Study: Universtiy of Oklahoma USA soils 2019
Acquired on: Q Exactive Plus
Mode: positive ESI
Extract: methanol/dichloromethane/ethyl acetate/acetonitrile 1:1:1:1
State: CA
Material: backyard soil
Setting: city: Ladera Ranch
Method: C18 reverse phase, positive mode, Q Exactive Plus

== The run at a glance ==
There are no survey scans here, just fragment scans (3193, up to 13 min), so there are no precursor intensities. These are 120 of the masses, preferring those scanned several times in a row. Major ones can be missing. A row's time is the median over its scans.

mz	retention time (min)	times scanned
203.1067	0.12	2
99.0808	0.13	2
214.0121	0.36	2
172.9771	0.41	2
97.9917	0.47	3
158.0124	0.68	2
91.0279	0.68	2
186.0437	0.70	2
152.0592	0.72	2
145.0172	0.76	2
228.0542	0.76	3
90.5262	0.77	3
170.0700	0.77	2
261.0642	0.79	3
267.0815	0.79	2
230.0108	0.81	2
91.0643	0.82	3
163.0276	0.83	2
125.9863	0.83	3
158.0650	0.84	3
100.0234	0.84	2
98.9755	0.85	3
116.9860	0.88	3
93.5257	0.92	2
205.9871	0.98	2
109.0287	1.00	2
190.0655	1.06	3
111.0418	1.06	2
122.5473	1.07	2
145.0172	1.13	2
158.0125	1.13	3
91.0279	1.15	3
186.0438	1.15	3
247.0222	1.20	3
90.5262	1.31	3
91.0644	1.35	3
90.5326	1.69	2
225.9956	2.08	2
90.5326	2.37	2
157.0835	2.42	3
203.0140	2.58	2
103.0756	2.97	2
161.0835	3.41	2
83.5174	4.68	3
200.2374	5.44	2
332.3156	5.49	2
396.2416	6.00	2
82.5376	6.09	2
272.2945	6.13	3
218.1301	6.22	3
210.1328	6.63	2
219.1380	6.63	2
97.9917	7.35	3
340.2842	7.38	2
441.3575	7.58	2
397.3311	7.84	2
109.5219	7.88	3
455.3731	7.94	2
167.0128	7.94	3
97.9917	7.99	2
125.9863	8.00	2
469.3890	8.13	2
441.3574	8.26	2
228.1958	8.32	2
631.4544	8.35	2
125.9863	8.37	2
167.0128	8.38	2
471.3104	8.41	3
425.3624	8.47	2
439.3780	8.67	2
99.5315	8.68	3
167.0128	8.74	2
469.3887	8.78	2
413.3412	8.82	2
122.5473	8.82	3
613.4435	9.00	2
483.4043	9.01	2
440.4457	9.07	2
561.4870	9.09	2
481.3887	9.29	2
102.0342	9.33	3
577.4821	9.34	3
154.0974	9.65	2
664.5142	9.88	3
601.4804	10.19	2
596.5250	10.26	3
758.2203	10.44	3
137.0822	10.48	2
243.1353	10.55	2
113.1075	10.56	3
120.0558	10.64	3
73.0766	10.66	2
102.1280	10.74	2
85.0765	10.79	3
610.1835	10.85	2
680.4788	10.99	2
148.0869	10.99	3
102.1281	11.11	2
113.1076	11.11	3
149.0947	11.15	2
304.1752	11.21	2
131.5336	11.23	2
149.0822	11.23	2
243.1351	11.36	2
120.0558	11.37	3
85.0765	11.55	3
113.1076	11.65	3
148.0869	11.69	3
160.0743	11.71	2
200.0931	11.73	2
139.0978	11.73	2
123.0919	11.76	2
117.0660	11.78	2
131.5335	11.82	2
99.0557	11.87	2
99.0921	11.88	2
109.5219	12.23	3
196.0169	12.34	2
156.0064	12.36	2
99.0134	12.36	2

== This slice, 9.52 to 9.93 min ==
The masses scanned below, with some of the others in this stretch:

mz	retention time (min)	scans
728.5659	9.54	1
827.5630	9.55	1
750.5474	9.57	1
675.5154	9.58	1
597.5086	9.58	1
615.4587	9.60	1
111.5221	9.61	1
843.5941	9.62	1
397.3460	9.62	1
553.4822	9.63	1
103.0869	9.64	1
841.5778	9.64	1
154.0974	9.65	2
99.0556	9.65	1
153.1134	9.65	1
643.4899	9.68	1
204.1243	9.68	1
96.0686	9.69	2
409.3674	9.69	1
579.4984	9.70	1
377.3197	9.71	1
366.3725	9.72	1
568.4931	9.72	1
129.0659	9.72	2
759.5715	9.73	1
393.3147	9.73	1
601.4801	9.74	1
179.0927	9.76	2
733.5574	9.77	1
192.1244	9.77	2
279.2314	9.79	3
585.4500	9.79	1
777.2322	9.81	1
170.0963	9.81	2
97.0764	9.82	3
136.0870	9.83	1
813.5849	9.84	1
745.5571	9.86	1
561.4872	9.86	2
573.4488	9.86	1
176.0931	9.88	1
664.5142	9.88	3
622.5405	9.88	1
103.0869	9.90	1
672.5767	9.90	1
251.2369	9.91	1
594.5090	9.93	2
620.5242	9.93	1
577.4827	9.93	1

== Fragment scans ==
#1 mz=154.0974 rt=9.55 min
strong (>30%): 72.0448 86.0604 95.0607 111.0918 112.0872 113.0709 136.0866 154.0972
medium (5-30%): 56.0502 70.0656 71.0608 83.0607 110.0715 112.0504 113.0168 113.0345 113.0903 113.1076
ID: Ion formula C7H12N3O+; adduct and structure open. Estimated probability 1.00.
Peak formulas, by exact mass:
154.0972: C7H12N3O+ precursor
136.0866: C7H10N3+
113.0709: C5H9N2O+
112.0872: C5H10N3+
112.0504: C4H6N3O+
111.0918: C6H11N2+
110.0715: C5H8N3+
95.0607: C5H7N2+
86.0604: C4H8NO+
83.0607: C4H7N2+
72.0448: C3H6NO+
71.0608: C3H7N2+
70.0656: C4H8N+
56.0502: C3H6N+

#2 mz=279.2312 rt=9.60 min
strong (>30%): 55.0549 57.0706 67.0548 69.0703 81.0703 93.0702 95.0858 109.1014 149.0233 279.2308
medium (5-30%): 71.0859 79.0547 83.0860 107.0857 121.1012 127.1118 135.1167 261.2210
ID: Ion formula C18H31O2+; adduct and structure open. Estimated probability 1.00. Likely class: Fatty Acyls.
Peak formulas, by exact mass:
279.2308: C18H31O2+ precursor
261.2210: C18H29O+
135.1167: C10H15+
127.1118: C8H15O+
121.1012: C9H13+
109.1014: C8H13+
107.0857: C8H11+
95.0858: C7H11+
93.0702: C7H9+
83.0860: C6H11+
81.0703: C6H9+
79.0547: C6H7+
71.0859: C5H11+
69.0703: C5H9+
67.0548: C5H7+
57.0706: C4H9+
55.0549: C4H7+

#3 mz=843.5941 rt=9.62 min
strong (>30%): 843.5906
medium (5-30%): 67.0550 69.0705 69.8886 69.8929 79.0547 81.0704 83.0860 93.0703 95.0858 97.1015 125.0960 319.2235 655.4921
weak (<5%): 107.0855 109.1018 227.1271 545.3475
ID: Fragments with one fitting formula: 125.0960 C8H13O+, 109.1018 C8H13+, 107.0855 C8H11+, 97.1015 C7H13+, 95.0858 C7H11+, 93.0703 C7H9+, 83.0860 C6H11+, 81.0704 C6H9+, 79.0547 C6H7+, 69.0705 C5H9+. No formula scored well. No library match.

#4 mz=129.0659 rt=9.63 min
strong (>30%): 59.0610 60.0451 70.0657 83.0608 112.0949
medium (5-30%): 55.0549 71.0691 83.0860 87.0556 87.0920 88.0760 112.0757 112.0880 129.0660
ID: Ion formula C5H9N2O2+; adduct and structure open. Estimated probability 0.99.
Peak formulas, by exact mass:
129.0660: C5H9N2O2+ precursor
87.0556: C3H7N2O+
83.0608: C4H7N2+
70.0657: C4H8N+
60.0451: C2H6NO+
59.0610: C2H7N2+
55.0549: C4H7+

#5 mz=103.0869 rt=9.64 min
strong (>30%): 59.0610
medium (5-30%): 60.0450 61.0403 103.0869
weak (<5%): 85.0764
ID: Ion C4H11N2O+, likely [M+H]+ of C4H10N2O; structure open. Estimated probability 0.92.
Candidates for C4H10N2O [M+H]+, with the chance of each:
2,5-dimethyl-1,3,4-oxadiazolidine, CC1NNC(C)O1 (0.09)
3,5-dimethyl-1,2,4-oxadiazolidine, CC1NOC(C)N1 (0.03)
other (0.88)
Peak formulas, by exact mass:
103.0869: C4H11N2O+ precursor
85.0764: C4H9N2+
60.0450: C2H6NO+
59.0610: C2H7N2+

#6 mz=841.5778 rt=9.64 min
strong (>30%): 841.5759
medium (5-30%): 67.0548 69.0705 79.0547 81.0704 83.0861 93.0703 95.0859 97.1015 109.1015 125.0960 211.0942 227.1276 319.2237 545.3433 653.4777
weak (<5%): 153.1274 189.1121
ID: Fragments with one fitting formula: 153.1274 C10H17O+, 125.0960 C8H13O+, 109.1015 C8H13+, 97.1015 C7H13+, 95.0859 C7H11+, 93.0703 C7H9+, 83.0861 C6H11+, 81.0704 C6H9+, 79.0547 C6H7+, 69.0705 C5H9+, 67.0548 C5H7+. No formula scored well. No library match.

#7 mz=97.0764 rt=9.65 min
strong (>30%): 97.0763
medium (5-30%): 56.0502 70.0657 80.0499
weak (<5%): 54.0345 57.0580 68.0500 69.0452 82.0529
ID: Ion formula C5H9N2+; adduct and structure open. Estimated probability 1.00.
Peak formulas, by exact mass:
97.0763: C5H9N2+ precursor
80.0499: C5H6N+
70.0657: C4H8N+
69.0452: C3H5N2+
68.0500: C4H6N+
56.0502: C3H6N+
54.0345: C3H4N+

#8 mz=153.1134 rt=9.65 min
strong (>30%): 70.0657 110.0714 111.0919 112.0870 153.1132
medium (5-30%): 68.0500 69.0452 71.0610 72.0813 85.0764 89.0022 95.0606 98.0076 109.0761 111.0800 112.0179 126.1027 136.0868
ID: Ion formula C7H13N4+; adduct and structure open. Estimated probability 1.00.
Peak formulas, by exact mass:
153.1132: C7H13N4+ precursor
136.0868: C7H10N3+
126.1027: C6H12N3+
112.0870: C5H10N3+
111.0919: C6H11N2+
110.0714: C5H8N3+
109.0761: C6H9N2+
95.0606: C5H7N2+
85.0764: C4H9N2+
72.0813: C4H10N+
71.0610: C3H7N2+
70.0657: C4H8N+
69.0452: C3H5N2+
68.0500: C4H6N+

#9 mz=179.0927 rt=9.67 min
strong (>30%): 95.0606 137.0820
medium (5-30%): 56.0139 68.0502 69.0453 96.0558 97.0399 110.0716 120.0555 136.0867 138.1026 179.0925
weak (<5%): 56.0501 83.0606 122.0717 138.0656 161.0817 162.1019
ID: Ion formula C8H11N4O+; adduct and structure open. Estimated probability 1.00. Likely class: Azoles.
Peak formulas, by exact mass:
179.0925: C8H11N4O+ precursor
161.0817: C8H9N4+
138.0656: C6H8N3O+
137.0820: C6H9N4+
136.0867: C7H10N3+
122.0717: C6H8N3+
120.0555: C6H6N3+
110.0716: C5H8N3+
97.0399: C4H5N2O+
96.0558: C4H6N3+
95.0606: C5H7N2+
83.0606: C4H7N2+
69.0453: C3H5N2+
68.0502: C4H6N+
56.0501: C3H6N+
56.0139: C2H2NO+

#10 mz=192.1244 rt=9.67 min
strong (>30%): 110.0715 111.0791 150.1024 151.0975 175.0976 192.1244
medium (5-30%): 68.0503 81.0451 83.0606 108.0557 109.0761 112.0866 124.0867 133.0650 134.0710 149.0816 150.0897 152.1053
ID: Ion formula C9H14N5+; adduct and structure open. Estimated probability 1.00.
Peak formulas, by exact mass:
192.1244: C9H14N5+ precursor
175.0976: C9H11N4+
151.0975: C7H11N4+
150.1024: C8H12N3+
150.0897: C7H10N4+•
149.0816: C7H9N4+
134.0710: C7H8N3+
124.0867: C6H10N3+
112.0866: C5H10N3+
110.0715: C5H8N3+
109.0761: C6H9N2+
108.0557: C5H6N3+
83.0606: C4H7N2+
81.0451: C4H5N2+
68.0503: C4H6N+

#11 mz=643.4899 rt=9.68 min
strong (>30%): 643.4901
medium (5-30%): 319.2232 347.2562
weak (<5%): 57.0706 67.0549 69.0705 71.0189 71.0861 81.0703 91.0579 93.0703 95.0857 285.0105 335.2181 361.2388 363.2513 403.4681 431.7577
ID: Tentative composition C38H68NaO6+. Estimated probability 0.65.
Peak formulas, by exact mass:
643.4901: C38H68NaO6+ precursor
363.2513: C20H36NaO4+
361.2388: C22H33O4+
347.2562: C20H36NaO3+
95.0857: C7H11+
93.0703: C7H9+
81.0703: C6H9+
71.0861: C5H11+
69.0705: C5H9+
67.0549: C5H7+
57.0706: C4H9+

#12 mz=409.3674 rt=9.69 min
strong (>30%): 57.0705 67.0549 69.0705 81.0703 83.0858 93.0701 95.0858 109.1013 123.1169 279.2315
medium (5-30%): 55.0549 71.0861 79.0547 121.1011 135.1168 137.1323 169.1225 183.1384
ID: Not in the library, but it fragments like FA 22:1 offset by +70.0419 = +C4H6O. That gives C26H48O3 ([M+H]+). The formula is firmer than the structure.
Peak formulas, by exact mass:
183.1384: C11H19O2+
169.1225: C10H17O2+
137.1323: C10H17+
135.1168: C10H15+
123.1169: C9H15+
121.1011: C9H13+
109.1013: C8H13+
95.0858: C7H11+
93.0701: C7H9+
83.0858: C6H11+
81.0703: C6H9+
79.0547: C6H7+
71.0861: C5H11+
69.0705: C5H9+
67.0549: C5H7+
57.0705: C4H9+
55.0549: C4H7+

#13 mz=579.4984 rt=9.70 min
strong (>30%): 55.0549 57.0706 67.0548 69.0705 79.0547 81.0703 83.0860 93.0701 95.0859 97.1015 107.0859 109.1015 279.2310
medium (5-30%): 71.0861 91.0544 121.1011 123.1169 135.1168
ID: Level 3: related to DG 36:2, with -C3H6 (-42.0470 Da). So [M+H]+ of C36H66O5. Likely change: C3H6 fewer (shorter chain). Treat the relationship as a lead only.
Peak formulas, by exact mass:
135.1168: C10H15+
123.1169: C9H15+
121.1011: C9H13+
109.1015: C8H13+
107.0859: C8H11+
97.1015: C7H13+
95.0859: C7H11+
93.0701: C7H9+
91.0544: C7H7+
83.0860: C6H11+
81.0703: C6H9+
79.0547: C6H7+
71.0861: C5H11+
69.0705: C5H9+
67.0548: C5H7+
57.0706: C4H9+
55.0549: C4H7+

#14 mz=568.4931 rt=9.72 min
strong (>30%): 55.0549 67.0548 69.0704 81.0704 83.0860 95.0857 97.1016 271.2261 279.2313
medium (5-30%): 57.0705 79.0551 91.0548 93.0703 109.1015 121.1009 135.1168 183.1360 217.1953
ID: Tentative composition C34H66NO5+. Estimated probability 0.82.
Peak formulas, by exact mass:
217.1953: C16H25+
135.1168: C10H15+
121.1009: C9H13+
109.1015: C8H13+
97.1016: C7H13+
95.0857: C7H11+
93.0703: C7H9+
91.0548: C7H7+
83.0860: C6H11+
81.0704: C6H9+
79.0551: C6H7+
69.0704: C5H9+
67.0548: C5H7+
57.0705: C4H9+
55.0549: C4H7+

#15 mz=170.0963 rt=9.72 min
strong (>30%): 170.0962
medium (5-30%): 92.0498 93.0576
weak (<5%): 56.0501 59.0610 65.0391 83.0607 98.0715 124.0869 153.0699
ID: Ion formula C12H12N+; adduct and structure open. Estimated probability 1.00. Likely class: Benzene and substituted derivatives.
Peak formulas, by exact mass:
170.0962: C12H12N+ precursor
153.0699: C12H9+
93.0576: C6H7N+•
92.0498: C6H6N+
65.0391: C5H5+
56.0501: C3H6N+

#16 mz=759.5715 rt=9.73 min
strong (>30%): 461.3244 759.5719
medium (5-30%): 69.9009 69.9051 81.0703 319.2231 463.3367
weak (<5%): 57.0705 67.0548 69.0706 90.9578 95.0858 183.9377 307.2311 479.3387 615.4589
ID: Fragments with one fitting formula: 95.0858 C7H11+, 81.0703 C6H9+, 69.0706 C5H9+, 67.0548 C5H7+, 57.0705 C4H9+. No formula scored well. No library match.

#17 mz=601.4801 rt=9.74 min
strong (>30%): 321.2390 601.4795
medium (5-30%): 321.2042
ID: Comes out with scan 13, and together they fit one molecule, C36H66O5, as [M+H]+ there and [M+Na]+ here. So this ion is probably C36H66NaO5+.

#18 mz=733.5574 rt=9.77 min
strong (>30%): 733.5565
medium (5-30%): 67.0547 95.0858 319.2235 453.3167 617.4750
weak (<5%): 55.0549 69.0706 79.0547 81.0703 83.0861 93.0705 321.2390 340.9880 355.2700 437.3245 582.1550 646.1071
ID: Fragments with one fitting formula: 95.0858 C7H11+, 93.0705 C7H9+, 83.0861 C6H11+, 81.0703 C6H9+, 79.0547 C6H7+, 69.0706 C5H9+, 67.0547 C5H7+, 55.0549 C4H7+. No formula scored well. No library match.

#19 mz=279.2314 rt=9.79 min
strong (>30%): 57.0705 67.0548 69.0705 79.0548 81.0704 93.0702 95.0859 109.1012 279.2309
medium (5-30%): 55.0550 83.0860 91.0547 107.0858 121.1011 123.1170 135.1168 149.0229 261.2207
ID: Ion formula C18H31O2+; adduct and structure open. Estimated probability 1.00. Likely class: Fatty Acyls.
Peak formulas, by exact mass:
279.2309: C18H31O2+ precursor
135.1168: C10H15+
123.1170: C9H15+
121.1011: C9H13+
109.1012: C8H13+
107.0858: C8H11+
95.0859: C7H11+
93.0702: C7H9+
91.0547: C7H7+
83.0860: C6H11+
81.0704: C6H9+
79.0548: C6H7+
69.0705: C5H9+
67.0548: C5H7+
57.0705: C4H9+
55.0550: C4H7+

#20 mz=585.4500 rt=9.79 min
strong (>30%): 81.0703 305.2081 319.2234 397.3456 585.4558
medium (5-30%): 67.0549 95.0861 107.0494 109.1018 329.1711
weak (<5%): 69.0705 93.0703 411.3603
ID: Tentative composition C37H61O5+. This spectrum alone may not be enough to confirm it.

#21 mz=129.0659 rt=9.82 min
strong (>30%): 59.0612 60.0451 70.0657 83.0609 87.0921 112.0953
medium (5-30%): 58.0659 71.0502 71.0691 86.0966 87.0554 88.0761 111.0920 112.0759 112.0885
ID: Ion formula C5H9N2O2+; adduct and structure open. Estimated probability 0.99.
Peak formulas, by exact mass:
87.0554: C3H7N2O+
83.0609: C4H7N2+
71.0502: C4H7O+
70.0657: C4H8N+
60.0451: C2H6NO+
59.0612: C2H7N2+
58.0659: C3H8N+

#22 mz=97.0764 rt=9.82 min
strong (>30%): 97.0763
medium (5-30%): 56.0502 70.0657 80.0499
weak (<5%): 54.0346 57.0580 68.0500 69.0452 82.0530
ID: Ion formula C5H9N2+; adduct and structure open. Estimated probability 1.00.
Peak formulas, by exact mass:
97.0763: C5H9N2+ precursor
80.0499: C5H6N+
70.0657: C4H8N+
69.0452: C3H5N2+
68.0500: C4H6N+
56.0502: C3H6N+
54.0346: C3H4N+

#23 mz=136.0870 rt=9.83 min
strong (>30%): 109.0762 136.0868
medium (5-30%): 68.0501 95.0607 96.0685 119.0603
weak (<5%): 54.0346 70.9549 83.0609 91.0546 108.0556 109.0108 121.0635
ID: Ion formula C7H10N3+; adduct and structure open. Estimated probability 1.00.
Peak formulas, by exact mass:
136.0868: C7H10N3+ precursor
119.0603: C7H7N2+
109.0762: C6H9N2+
108.0556: C5H6N3+
95.0607: C5H7N2+
83.0609: C4H7N2+
68.0501: C4H6N+
54.0346: C3H4N+

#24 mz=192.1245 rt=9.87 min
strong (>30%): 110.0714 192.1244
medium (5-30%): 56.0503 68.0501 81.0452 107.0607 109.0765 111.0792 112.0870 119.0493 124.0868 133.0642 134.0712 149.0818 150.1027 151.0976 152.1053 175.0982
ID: Ion formula C9H14N5+; adduct and structure open. Estimated probability 1.00.
Peak formulas, by exact mass:
192.1244: C9H14N5+ precursor
175.0982: C9H11N4+
152.1053: C7H12N4+•
151.0976: C7H11N4+
150.1027: C8H12N3+
149.0818: C7H9N4+
134.0712: C7H8N3+
133.0642: C7H7N3+•
124.0868: C6H10N3+
112.0870: C5H10N3+
110.0714: C5H8N3+
109.0765: C6H9N2+
107.0607: C6H7N2+
81.0452: C4H5N2+
68.0501: C4H6N+
56.0503: C3H6N+

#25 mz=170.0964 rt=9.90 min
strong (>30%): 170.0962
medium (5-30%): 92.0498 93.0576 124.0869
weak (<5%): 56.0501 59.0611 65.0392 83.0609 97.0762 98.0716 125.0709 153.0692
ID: Ion formula C12H12N+; adduct and structure open. Estimated probability 1.00. Likely class: Benzene and substituted derivatives.
Peak formulas, by exact mass:
170.0962: C12H12N+ precursor
93.0576: C6H7N+•
92.0498: C6H6N+
65.0392: C5H5+
56.0501: C3H6N+

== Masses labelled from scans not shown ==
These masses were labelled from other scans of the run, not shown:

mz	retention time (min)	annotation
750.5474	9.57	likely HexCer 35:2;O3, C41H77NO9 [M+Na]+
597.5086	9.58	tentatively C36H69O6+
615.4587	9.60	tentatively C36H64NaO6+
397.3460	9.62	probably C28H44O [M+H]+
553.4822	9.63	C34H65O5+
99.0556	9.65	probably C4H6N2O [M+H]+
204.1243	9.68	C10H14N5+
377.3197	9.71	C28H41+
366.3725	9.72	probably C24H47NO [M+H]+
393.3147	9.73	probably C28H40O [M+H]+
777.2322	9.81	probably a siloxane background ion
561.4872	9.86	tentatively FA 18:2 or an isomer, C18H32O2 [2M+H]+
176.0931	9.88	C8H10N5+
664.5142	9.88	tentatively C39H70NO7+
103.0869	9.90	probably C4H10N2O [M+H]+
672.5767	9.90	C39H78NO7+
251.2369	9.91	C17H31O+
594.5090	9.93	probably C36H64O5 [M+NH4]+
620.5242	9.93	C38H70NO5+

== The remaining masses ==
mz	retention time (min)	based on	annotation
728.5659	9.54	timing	probably [M+H]+ of the molecule that gives 750.5474 (likely HexCer 35:2;O3)
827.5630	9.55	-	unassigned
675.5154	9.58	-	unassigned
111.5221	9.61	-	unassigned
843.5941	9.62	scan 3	unassigned
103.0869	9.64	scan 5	probably C4H10N2O [M+H]+
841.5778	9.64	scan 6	unassigned
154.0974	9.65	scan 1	C7H12N3O+
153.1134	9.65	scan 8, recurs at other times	C7H13N4+ (perhaps background, or a peak's tail)
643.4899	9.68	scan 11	tentatively C38H68NaO6+
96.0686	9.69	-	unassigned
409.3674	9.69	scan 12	probably C26H48O3 [M+H]+
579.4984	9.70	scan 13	probably C36H66O5 [M+H]+
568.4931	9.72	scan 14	tentatively C34H66NO5+
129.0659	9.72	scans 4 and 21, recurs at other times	C5H9N2O2+ (perhaps background, or a peak's tail)
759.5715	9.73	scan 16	unassigned
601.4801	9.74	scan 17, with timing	probably [M+Na]+ of the molecule that gives 579.4984 (C36H66O5)
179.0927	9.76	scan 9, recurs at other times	C8H11N4O+ (perhaps background, or a peak's tail)
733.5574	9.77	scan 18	unassigned
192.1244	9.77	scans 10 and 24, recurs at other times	C9H14N5+ (perhaps background, or a peak's tail)
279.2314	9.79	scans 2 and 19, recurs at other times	C18H31O2+ (perhaps background, or a peak's tail)
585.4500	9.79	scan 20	tentatively C37H61O5+
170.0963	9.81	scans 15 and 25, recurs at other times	C12H12N+ (perhaps background, or a peak's tail)
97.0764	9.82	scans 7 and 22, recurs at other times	C5H9N2+ (perhaps background, or a peak's tail)
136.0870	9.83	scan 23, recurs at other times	C7H10N3+ (perhaps background, or a peak's tail)
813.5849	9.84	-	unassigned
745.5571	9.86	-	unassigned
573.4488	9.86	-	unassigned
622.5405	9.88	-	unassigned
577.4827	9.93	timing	probably [M+H]+ of the molecule that gives 594.5090 (C36H64O5)

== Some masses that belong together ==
- At 9.57 min, 2 masses probably come from one molecule, likely HexCer 35:2;O3 (C41H77NO9): 750.5474 [M+Na]+ and 728.5659 [M+H]+.
- At 9.70 min, 2 masses probably come from one molecule, C36H66O5: 579.4984 [M+H]+ and 601.4801 [M+Na]+.
- At 9.93 min, 2 masses probably come from one molecule, C36H64O5: 594.5090 [M+NH4]+ and 577.4827 [M+H]+.